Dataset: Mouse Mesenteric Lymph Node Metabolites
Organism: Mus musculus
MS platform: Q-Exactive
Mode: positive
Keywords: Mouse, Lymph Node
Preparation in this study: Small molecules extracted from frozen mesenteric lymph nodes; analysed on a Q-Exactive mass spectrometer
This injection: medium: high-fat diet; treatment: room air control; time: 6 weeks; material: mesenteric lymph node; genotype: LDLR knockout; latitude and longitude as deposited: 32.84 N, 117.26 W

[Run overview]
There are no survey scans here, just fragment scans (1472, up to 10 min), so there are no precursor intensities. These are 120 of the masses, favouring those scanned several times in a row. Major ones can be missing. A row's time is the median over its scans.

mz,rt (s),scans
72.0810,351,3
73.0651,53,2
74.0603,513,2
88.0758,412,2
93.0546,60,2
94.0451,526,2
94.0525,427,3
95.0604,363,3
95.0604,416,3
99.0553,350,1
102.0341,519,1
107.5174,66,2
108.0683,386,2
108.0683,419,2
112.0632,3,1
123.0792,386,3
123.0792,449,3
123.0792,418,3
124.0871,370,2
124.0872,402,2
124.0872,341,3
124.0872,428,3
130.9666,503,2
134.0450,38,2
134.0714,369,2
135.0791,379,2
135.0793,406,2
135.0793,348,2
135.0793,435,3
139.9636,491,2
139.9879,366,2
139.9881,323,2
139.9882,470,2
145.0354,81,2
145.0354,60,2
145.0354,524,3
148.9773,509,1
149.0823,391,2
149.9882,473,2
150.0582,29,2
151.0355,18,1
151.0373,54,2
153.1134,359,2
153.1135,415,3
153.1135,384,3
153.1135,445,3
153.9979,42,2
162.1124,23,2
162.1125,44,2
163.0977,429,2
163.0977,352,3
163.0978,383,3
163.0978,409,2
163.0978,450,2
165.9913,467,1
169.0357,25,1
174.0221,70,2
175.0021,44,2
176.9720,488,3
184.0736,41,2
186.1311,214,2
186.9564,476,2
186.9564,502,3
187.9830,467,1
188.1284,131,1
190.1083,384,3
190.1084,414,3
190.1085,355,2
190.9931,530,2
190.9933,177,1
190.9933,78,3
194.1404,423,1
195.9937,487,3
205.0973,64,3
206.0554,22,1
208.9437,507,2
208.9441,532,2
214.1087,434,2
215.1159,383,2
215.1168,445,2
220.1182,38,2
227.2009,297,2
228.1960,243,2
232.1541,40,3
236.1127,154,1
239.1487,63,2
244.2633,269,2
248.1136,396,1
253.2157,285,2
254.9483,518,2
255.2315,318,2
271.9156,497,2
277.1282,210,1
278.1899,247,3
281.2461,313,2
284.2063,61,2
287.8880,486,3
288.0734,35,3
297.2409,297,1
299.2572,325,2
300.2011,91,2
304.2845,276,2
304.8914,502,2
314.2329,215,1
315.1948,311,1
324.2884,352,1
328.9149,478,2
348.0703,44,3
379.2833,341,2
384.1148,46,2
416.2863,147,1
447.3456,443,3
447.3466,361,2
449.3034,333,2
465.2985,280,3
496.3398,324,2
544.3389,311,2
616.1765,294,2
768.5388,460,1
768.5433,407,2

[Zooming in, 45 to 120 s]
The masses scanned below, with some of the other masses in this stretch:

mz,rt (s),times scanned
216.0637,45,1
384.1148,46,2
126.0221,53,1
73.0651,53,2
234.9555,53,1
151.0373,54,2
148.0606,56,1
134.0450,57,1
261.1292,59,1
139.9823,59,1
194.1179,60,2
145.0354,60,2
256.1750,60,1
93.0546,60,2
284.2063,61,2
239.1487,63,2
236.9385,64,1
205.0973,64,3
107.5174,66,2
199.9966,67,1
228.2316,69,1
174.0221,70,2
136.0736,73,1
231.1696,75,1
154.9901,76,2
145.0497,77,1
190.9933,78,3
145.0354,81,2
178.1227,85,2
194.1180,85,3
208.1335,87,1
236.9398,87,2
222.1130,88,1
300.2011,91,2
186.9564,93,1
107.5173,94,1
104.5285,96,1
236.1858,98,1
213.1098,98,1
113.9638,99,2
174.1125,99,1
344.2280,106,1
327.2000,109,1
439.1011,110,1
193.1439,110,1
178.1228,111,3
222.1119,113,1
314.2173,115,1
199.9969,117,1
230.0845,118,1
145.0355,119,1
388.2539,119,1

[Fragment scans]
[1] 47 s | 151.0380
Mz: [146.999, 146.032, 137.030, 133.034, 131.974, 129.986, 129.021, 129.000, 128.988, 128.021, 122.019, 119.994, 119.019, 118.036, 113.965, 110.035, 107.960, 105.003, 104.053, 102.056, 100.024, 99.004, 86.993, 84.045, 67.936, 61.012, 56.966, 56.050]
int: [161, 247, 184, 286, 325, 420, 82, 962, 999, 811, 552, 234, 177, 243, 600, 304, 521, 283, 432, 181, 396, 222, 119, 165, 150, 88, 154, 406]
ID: By mass alone: 84.045 C4H6NO+. Commonly read as 84.045 (glutamate or glutamine fragment), though other structures fit. No confident formula. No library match.

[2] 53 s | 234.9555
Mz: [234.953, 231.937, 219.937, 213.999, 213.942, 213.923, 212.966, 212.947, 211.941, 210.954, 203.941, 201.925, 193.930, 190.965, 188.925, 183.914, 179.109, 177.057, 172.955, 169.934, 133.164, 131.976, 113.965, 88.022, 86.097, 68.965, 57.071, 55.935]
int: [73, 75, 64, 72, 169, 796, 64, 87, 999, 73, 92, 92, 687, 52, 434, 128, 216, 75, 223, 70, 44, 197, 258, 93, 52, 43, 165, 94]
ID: Likely inorganic or metal-containing ion.

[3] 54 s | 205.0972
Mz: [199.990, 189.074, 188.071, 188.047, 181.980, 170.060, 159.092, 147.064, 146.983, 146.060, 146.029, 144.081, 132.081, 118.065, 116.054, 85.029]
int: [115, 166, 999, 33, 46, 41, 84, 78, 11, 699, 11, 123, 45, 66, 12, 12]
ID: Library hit: Tryptophan; C11H12N2O2; [M+H]+; NC(Cc1c[nH]c2ccccc12)C(=O)O. The spectrum does not separate it from O=C(O)CNCc1c[nH]c2ccccc12. Class: Organoheterocyclic compounds > Indoles and derivatives.
Peak assignments:
118.065: C8H8N+ (C3H5NO2 lost)
132.081: C9H10N+ (C2H3NO2 lost)
144.081: C10H10N+ (CH3NO2 lost)
146.060: C9H8NO+ (C2H5NO lost)
159.092: C10H11N2+ (CH2O2 lost)
170.060: C11H8NO+ (H2O + NH3 lost)
188.071: C11H10NO2+ (NH3 lost)

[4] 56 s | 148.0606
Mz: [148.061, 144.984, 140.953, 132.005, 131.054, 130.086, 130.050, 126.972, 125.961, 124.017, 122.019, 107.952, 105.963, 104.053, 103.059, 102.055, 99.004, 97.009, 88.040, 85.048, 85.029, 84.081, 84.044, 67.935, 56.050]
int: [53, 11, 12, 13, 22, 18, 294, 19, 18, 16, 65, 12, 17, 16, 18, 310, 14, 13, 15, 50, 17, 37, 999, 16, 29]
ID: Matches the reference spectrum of glutamic acid. Formula C5H9NO4, ion [M+H]+, structure NC(CCC(=O)O)C(=O)O. Belongs to Organic acids and derivatives > Carboxylic acids and derivatives.
Peak assignments:
56.050: C3H6N+ (C2H4O4 lost)
84.044: C4H6NO+ (CH2O2 + H2O lost)
85.029: C4H5O2+ (CH5NO2 lost)
102.055: C4H8NO2+ (CH2O2 lost)
130.050: C5H8NO3+ (H2O lost)
148.061: precursor

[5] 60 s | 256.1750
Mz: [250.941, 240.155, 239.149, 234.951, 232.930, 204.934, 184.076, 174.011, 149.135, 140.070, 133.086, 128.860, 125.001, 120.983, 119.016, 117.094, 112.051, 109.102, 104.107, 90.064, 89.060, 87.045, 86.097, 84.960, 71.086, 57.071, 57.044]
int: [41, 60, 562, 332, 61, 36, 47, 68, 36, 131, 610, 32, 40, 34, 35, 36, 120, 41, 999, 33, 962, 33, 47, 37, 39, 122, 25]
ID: The ion is C10H26NO6+. Class: Organooxygen compounds.
Peak assignments:
57.071: C4H9+
89.060: C4H9O2+
133.086: C6H13O3+
239.149: C10H23O6+ (NH3 lost)

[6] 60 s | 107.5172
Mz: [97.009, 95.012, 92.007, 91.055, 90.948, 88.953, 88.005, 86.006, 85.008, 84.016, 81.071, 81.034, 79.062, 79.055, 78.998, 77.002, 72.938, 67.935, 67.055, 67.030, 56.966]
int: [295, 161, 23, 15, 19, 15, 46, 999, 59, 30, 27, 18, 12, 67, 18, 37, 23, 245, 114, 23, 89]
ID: No confident formula. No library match.

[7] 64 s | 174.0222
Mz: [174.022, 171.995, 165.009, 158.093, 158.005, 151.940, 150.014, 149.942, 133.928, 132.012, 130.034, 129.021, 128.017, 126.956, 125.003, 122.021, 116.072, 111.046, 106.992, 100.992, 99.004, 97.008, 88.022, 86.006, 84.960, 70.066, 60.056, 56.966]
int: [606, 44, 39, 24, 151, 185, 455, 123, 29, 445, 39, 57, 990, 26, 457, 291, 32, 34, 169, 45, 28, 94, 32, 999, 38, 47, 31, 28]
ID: Likely formula C6H7NO3S ([M+H]+, ion C6H8NO3S+).
Peak assignments:
70.066: C4H8N+ (C2O3S lost)
86.006: C3H4NS+ (C3H4O3 lost)
128.017: C5H6NOS+ (CH2O2 lost)
132.012: C4H6NO2S+ (C2H2O lost)
174.022: precursor
Structure candidates for C6H7NO3S [M+H]+, most likely first:
CC(=O)C1=NC(C(=O)O)CS1 (in silico) (0.17)
7-oxo-4-thia-1-azabicyclo[3.2.0]heptane-2-carboxylic acid, O=C(O)C1CSC2CC(=O)N21 (0.11)
7-oxo-4-thia-1-azabicyclo[3.2.0]heptane-3-carboxylic acid, O=C(O)C1CN2C(=O)CC2S1 (0.04)
something else (0.68)

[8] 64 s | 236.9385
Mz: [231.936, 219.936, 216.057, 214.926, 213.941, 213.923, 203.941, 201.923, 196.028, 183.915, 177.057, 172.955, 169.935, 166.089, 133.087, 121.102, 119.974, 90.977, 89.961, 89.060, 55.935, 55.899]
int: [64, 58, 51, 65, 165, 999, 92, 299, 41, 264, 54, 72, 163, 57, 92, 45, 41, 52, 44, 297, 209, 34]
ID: Likely inorganic or metal-containing ion.

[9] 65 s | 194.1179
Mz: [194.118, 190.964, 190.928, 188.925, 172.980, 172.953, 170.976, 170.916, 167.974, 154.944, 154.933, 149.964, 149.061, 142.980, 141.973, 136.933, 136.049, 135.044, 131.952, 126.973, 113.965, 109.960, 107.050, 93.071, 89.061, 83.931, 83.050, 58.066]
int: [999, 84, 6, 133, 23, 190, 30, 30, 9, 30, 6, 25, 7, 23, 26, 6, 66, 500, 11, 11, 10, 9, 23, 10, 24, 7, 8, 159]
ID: The ion is C11H16NO2+.
Peak assignments:
58.066: C3H8N+ (C8H8O2 lost)
135.044: C8H7O2+ (C3H9N lost)
194.118: precursor

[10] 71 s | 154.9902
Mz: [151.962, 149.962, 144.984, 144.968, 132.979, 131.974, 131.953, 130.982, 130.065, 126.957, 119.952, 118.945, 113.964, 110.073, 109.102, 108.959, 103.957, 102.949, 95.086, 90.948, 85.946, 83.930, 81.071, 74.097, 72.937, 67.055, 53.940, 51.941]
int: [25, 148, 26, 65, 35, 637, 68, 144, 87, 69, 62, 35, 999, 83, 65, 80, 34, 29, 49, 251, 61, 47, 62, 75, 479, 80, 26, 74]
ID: Likely inorganic or metal-containing ion.

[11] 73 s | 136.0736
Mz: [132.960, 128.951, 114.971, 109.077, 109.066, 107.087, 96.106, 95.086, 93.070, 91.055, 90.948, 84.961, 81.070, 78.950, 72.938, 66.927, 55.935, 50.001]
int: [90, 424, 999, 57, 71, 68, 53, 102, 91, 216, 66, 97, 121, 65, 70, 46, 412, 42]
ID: Ion formula probably C8H10NO+.

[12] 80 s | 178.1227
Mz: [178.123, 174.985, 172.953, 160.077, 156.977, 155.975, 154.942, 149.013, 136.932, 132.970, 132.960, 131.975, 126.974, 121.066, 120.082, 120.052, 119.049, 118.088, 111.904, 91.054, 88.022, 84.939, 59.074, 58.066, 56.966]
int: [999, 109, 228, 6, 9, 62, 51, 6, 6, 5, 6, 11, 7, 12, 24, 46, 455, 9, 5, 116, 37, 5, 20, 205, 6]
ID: The ion is C11H16NO+. Class: Benzene and substituted derivatives.
Peak assignments:
58.066: C3H8N+ (C8H8O lost)
91.054: C7H7+ (C4H9NO lost)
119.049: C8H7O+ (C3H9N lost)
178.123: precursor
Structure candidates for C11H16NO [M]+, most likely first:
(2-formylphenyl)methyl-trimethylazanium, C[N+](C)(C)Cc1ccccc1C=O (0.28)
(3-formylphenyl)methyl-trimethylazanium, C[N+](C)(C)Cc1cccc(C=O)c1 (0.22)
trimethyl(phenacyl)azanium, C[N+](C)(C)CC(=O)c1ccccc1 (0.10)
something else (0.40)

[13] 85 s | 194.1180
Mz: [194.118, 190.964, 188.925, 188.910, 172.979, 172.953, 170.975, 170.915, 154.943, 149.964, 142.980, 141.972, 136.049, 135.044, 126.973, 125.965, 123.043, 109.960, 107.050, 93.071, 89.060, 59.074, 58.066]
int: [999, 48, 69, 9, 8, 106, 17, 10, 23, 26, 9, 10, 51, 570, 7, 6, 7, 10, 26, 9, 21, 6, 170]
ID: The ion is C11H16NO2+.
Peak assignments:
58.066: C3H8N+ (C8H8O2 lost)
135.044: C8H7O2+ (C3H9N lost)
194.118: precursor
Structure candidates for C11H16NO2 [M]+, most likely first:
(4-carboxyphenyl)methyl-trimethylazanium, C[N+](C)(C)Cc1ccc(C(=O)O)cc1 (0.15)
C[N+](C)(C)CC(=O)c1ccc(O)cc1 (in silico) (0.07)
something else (0.78)

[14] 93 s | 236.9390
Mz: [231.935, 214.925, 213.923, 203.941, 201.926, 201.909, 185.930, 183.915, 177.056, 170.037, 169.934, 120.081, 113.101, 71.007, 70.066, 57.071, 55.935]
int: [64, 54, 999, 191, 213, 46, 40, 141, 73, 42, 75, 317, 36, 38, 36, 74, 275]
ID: Likely inorganic or metal-containing ion.

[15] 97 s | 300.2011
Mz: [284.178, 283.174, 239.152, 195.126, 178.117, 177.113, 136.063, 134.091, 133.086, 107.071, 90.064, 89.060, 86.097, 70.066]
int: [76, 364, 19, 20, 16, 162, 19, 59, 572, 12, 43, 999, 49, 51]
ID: C12H26O7, seen as [M+NH4]+; assigned to Hexaethylene glycol, OCCOCCOCCOCCOCCOCCO. Class: Organooxygen compounds.
Peak assignments:
89.060: C4H9O2+ from *CCOCCO
133.086: C6H13O3+ from *CCOCCOCCO
283.174: C12H27O7+ (NH3 lost)
Structure candidates for C12H26O7 [M+NH4]+, most likely first:
Hexaethylene glycol, OCCOCCOCCOCCOCCOCCO (0.93)
something else (0.07)

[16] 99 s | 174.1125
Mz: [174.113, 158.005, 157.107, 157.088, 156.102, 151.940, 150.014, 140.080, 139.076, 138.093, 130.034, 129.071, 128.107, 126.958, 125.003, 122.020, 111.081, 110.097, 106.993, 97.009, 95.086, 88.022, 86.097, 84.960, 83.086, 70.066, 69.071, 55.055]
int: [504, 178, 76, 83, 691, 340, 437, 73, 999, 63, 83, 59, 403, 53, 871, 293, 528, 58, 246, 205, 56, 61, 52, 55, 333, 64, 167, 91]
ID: The ion is C8H16NO3+.
Peak assignments:
55.055: C4H7+ (C4H9NO3 lost)
69.071: C5H9+ (C3H7NO3 lost)
70.066: C4H8N+ (C4H8O3 lost)
83.086: C6H11+ (C2H5NO3 lost)
86.097: C5H12N+ (C3H4O3 lost)
95.086: C7H11+ (CH5NO3 lost)
110.097: C7H12N+ (CH2O2 + H2O lost)
111.081: C7H11O+ (CH5NO2 lost)
128.107: C7H14NO+ (CH2O2 lost)
139.076: C8H11O2+ (H2O + NH3 lost)
156.102: C8H14NO2+ (H2O lost)
174.113: precursor

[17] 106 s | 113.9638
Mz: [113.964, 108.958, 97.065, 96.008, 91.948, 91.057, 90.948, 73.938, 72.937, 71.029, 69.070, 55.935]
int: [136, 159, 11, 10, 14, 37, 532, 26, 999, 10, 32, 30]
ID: Likely iron adduct ion: FeC2H4NO+.

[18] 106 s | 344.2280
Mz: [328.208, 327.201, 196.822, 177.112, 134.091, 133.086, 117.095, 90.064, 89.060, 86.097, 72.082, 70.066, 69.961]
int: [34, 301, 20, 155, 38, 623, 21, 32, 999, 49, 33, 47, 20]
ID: C14H30O8, seen as [M+NH4]+; assigned to heptaethylene glycol, OCCOCCOCCOCCOCCOCCOCCO. Class: Organooxygen compounds.
Peak assignments:
89.060: C4H9O2+ from *CCOCCO
133.086: C6H13O3+ from *CCOCCOCCO
177.112: C8H17O4+ from *CCOCCOCCOCCO
327.201: C14H31O8+ (NH3 lost)
Structure candidates for C14H30O8 [M+NH4]+, most likely first:
heptaethylene glycol, OCCOCCOCCOCCOCCOCCOCCO (0.95)
something else (0.05)

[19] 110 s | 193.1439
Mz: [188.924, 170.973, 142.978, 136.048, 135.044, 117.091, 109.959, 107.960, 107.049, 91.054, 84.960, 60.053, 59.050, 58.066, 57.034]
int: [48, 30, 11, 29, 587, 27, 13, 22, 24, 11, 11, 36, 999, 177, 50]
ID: Likely formula C9H20O4 ([M+H]+, ion C9H21O4+). Class: Organooxygen compounds.
Peak assignments:
57.034: C3H5O+
59.050: C3H7O+ (C6H14O3 lost)
Structure candidates for C9H20O4 [M+H]+, most likely first:
2-[2-(2-hydroxypropoxy)propoxy]propan-1-ol, CC(O)COC(C)COC(C)CO (0.34)
3-[3-(3-hydroxypropoxy)propoxy]propan-1-ol, OCCCOCCCOCCCO (0.28)
1-[2-(2-hydroxypropoxy)propoxy]propan-2-ol, CC(O)COCC(C)OCC(C)O (0.05)
something else (0.33)

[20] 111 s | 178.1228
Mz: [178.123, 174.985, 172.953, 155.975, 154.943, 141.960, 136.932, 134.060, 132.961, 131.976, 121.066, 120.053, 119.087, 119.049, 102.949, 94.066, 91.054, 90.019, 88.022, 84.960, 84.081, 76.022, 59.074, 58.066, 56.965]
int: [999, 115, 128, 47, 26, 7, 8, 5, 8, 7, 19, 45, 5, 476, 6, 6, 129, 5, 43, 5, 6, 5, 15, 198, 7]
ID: The ion is C11H16NO+.
Peak assignments:
58.066: C3H8N+ (C8H8O lost)
91.054: C7H7+ (C4H9NO lost)
119.049: C8H7O+ (C3H9N lost)
178.123: precursor
Structure candidates for C11H16NO [M]+, most likely first:
(2-formylphenyl)methyl-trimethylazanium, C[N+](C)(C)Cc1ccccc1C=O (0.28)
(3-formylphenyl)methyl-trimethylazanium, C[N+](C)(C)Cc1cccc(C=O)c1 (0.22)
trimethyl(phenacyl)azanium, C[N+](C)(C)CC(=O)c1ccccc1 (0.10)
something else (0.40)

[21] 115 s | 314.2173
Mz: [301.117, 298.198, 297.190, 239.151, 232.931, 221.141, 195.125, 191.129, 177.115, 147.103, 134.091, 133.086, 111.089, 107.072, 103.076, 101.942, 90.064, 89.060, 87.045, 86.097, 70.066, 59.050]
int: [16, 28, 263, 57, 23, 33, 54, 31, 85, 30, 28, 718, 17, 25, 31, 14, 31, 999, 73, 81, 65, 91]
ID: Likely formula C13H28O7 ([M+NH4]+, ion C13H32NO7+).
Peak assignments:
59.050: C3H7O+
87.045: C4H7O2+
89.060: C4H9O2+
133.086: C6H13O3+
297.190: C13H29O7+ (NH3 lost)

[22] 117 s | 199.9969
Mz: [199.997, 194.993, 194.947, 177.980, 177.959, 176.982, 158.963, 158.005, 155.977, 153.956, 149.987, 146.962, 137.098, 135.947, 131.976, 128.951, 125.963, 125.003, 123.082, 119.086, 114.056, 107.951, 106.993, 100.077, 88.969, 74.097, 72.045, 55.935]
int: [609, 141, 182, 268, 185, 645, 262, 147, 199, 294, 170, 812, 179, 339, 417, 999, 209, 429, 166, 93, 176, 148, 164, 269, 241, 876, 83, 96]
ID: Likely inorganic or metal-containing ion.

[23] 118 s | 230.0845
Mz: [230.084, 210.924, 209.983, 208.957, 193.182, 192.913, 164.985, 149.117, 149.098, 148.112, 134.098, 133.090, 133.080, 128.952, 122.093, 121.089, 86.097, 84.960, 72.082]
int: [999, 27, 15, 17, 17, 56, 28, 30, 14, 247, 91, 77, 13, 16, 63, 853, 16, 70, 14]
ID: Ion formula probably C10H16NO3S+. The call may need more than this one scan.
Peak assignments:
121.089: C8H11N+•
148.112: C10H14N+ (H2O3S lost)
230.084: precursor
Structure candidates for C10H15NO3S [M+H]+, most likely first:
Cc1cccc(C)c1NCCS(=O)(=O)O (in silico) (0.07)
Cc1ccc(N(C)CCS(=O)(=O)O)cc1 (in silico) (0.04)
something else (0.89)

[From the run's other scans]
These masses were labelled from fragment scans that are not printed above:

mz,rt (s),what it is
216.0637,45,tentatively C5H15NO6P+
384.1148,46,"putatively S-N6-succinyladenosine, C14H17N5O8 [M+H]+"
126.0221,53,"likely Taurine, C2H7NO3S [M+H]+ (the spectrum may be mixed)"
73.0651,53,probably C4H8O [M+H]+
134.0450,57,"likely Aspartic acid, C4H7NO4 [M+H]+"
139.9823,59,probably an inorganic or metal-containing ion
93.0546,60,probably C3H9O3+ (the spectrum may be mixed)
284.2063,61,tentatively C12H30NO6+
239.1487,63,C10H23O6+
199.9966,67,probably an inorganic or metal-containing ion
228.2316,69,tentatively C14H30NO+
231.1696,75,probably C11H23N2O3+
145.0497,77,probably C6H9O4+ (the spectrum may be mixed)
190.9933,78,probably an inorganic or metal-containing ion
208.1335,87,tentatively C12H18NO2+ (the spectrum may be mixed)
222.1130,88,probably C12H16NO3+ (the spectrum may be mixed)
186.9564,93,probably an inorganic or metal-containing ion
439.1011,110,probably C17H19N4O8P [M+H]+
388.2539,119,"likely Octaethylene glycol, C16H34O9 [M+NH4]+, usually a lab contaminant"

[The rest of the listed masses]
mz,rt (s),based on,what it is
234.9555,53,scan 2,probably an inorganic or metal-containing ion
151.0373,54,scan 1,no label
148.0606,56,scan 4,"putatively glutamic acid, C5H9NO4 [M+H]+"
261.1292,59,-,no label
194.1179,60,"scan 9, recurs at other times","C11H16NO2+ (perhaps background, or a peak's tail)"
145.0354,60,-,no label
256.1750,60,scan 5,C10H26NO6+
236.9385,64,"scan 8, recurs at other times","probably an inorganic or metal-containing ion (perhaps background, or a peak's tail)"
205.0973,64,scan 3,"putatively Tryptophan or an isomer, C11H12N2O2 [M+H]+"
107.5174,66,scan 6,no label
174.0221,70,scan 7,probably C6H7NO3S [M+H]+
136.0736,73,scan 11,tentatively C8H10NO+
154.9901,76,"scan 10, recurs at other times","probably an inorganic or metal-containing ion (perhaps background, or a peak's tail)"
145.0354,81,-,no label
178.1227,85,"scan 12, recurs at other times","C11H16NO+ (perhaps background, or a peak's tail)"
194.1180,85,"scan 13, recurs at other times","C11H16NO2+ (perhaps background, or a peak's tail)"
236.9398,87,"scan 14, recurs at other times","probably an inorganic or metal-containing ion (perhaps background, or a peak's tail)"
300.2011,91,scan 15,"Hexaethylene glycol, C12H26O7 [M+NH4]+, usually a lab contaminant"
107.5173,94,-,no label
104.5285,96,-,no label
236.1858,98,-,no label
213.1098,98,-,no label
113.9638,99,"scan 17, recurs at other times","probably an iron adduct ion (perhaps background, or a peak's tail)"
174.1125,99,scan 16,C8H16NO3+
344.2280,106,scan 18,"heptaethylene glycol, C14H30O8 [M+NH4]+, usually a lab contaminant"
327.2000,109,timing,"probably [M+H]+ of the molecule that gives 344.2280 (heptaethylene glycol), usually a lab contaminant"
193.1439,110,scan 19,probably C9H20O4 [M+H]+
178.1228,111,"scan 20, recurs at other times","C11H16NO+ (perhaps background, or a peak's tail)"
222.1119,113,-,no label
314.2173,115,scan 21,probably C13H28O7 [M+NH4]+
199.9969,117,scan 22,probably an inorganic or metal-containing ion
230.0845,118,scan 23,tentatively C10H16NO3S+
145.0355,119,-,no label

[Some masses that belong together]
- At 106 s, 2 masses probably come from one molecule, heptaethylene glycol (C14H30O8), usually a lab contaminant: 344.2280 [M+NH4]+ and 327.2000 [M+H]+.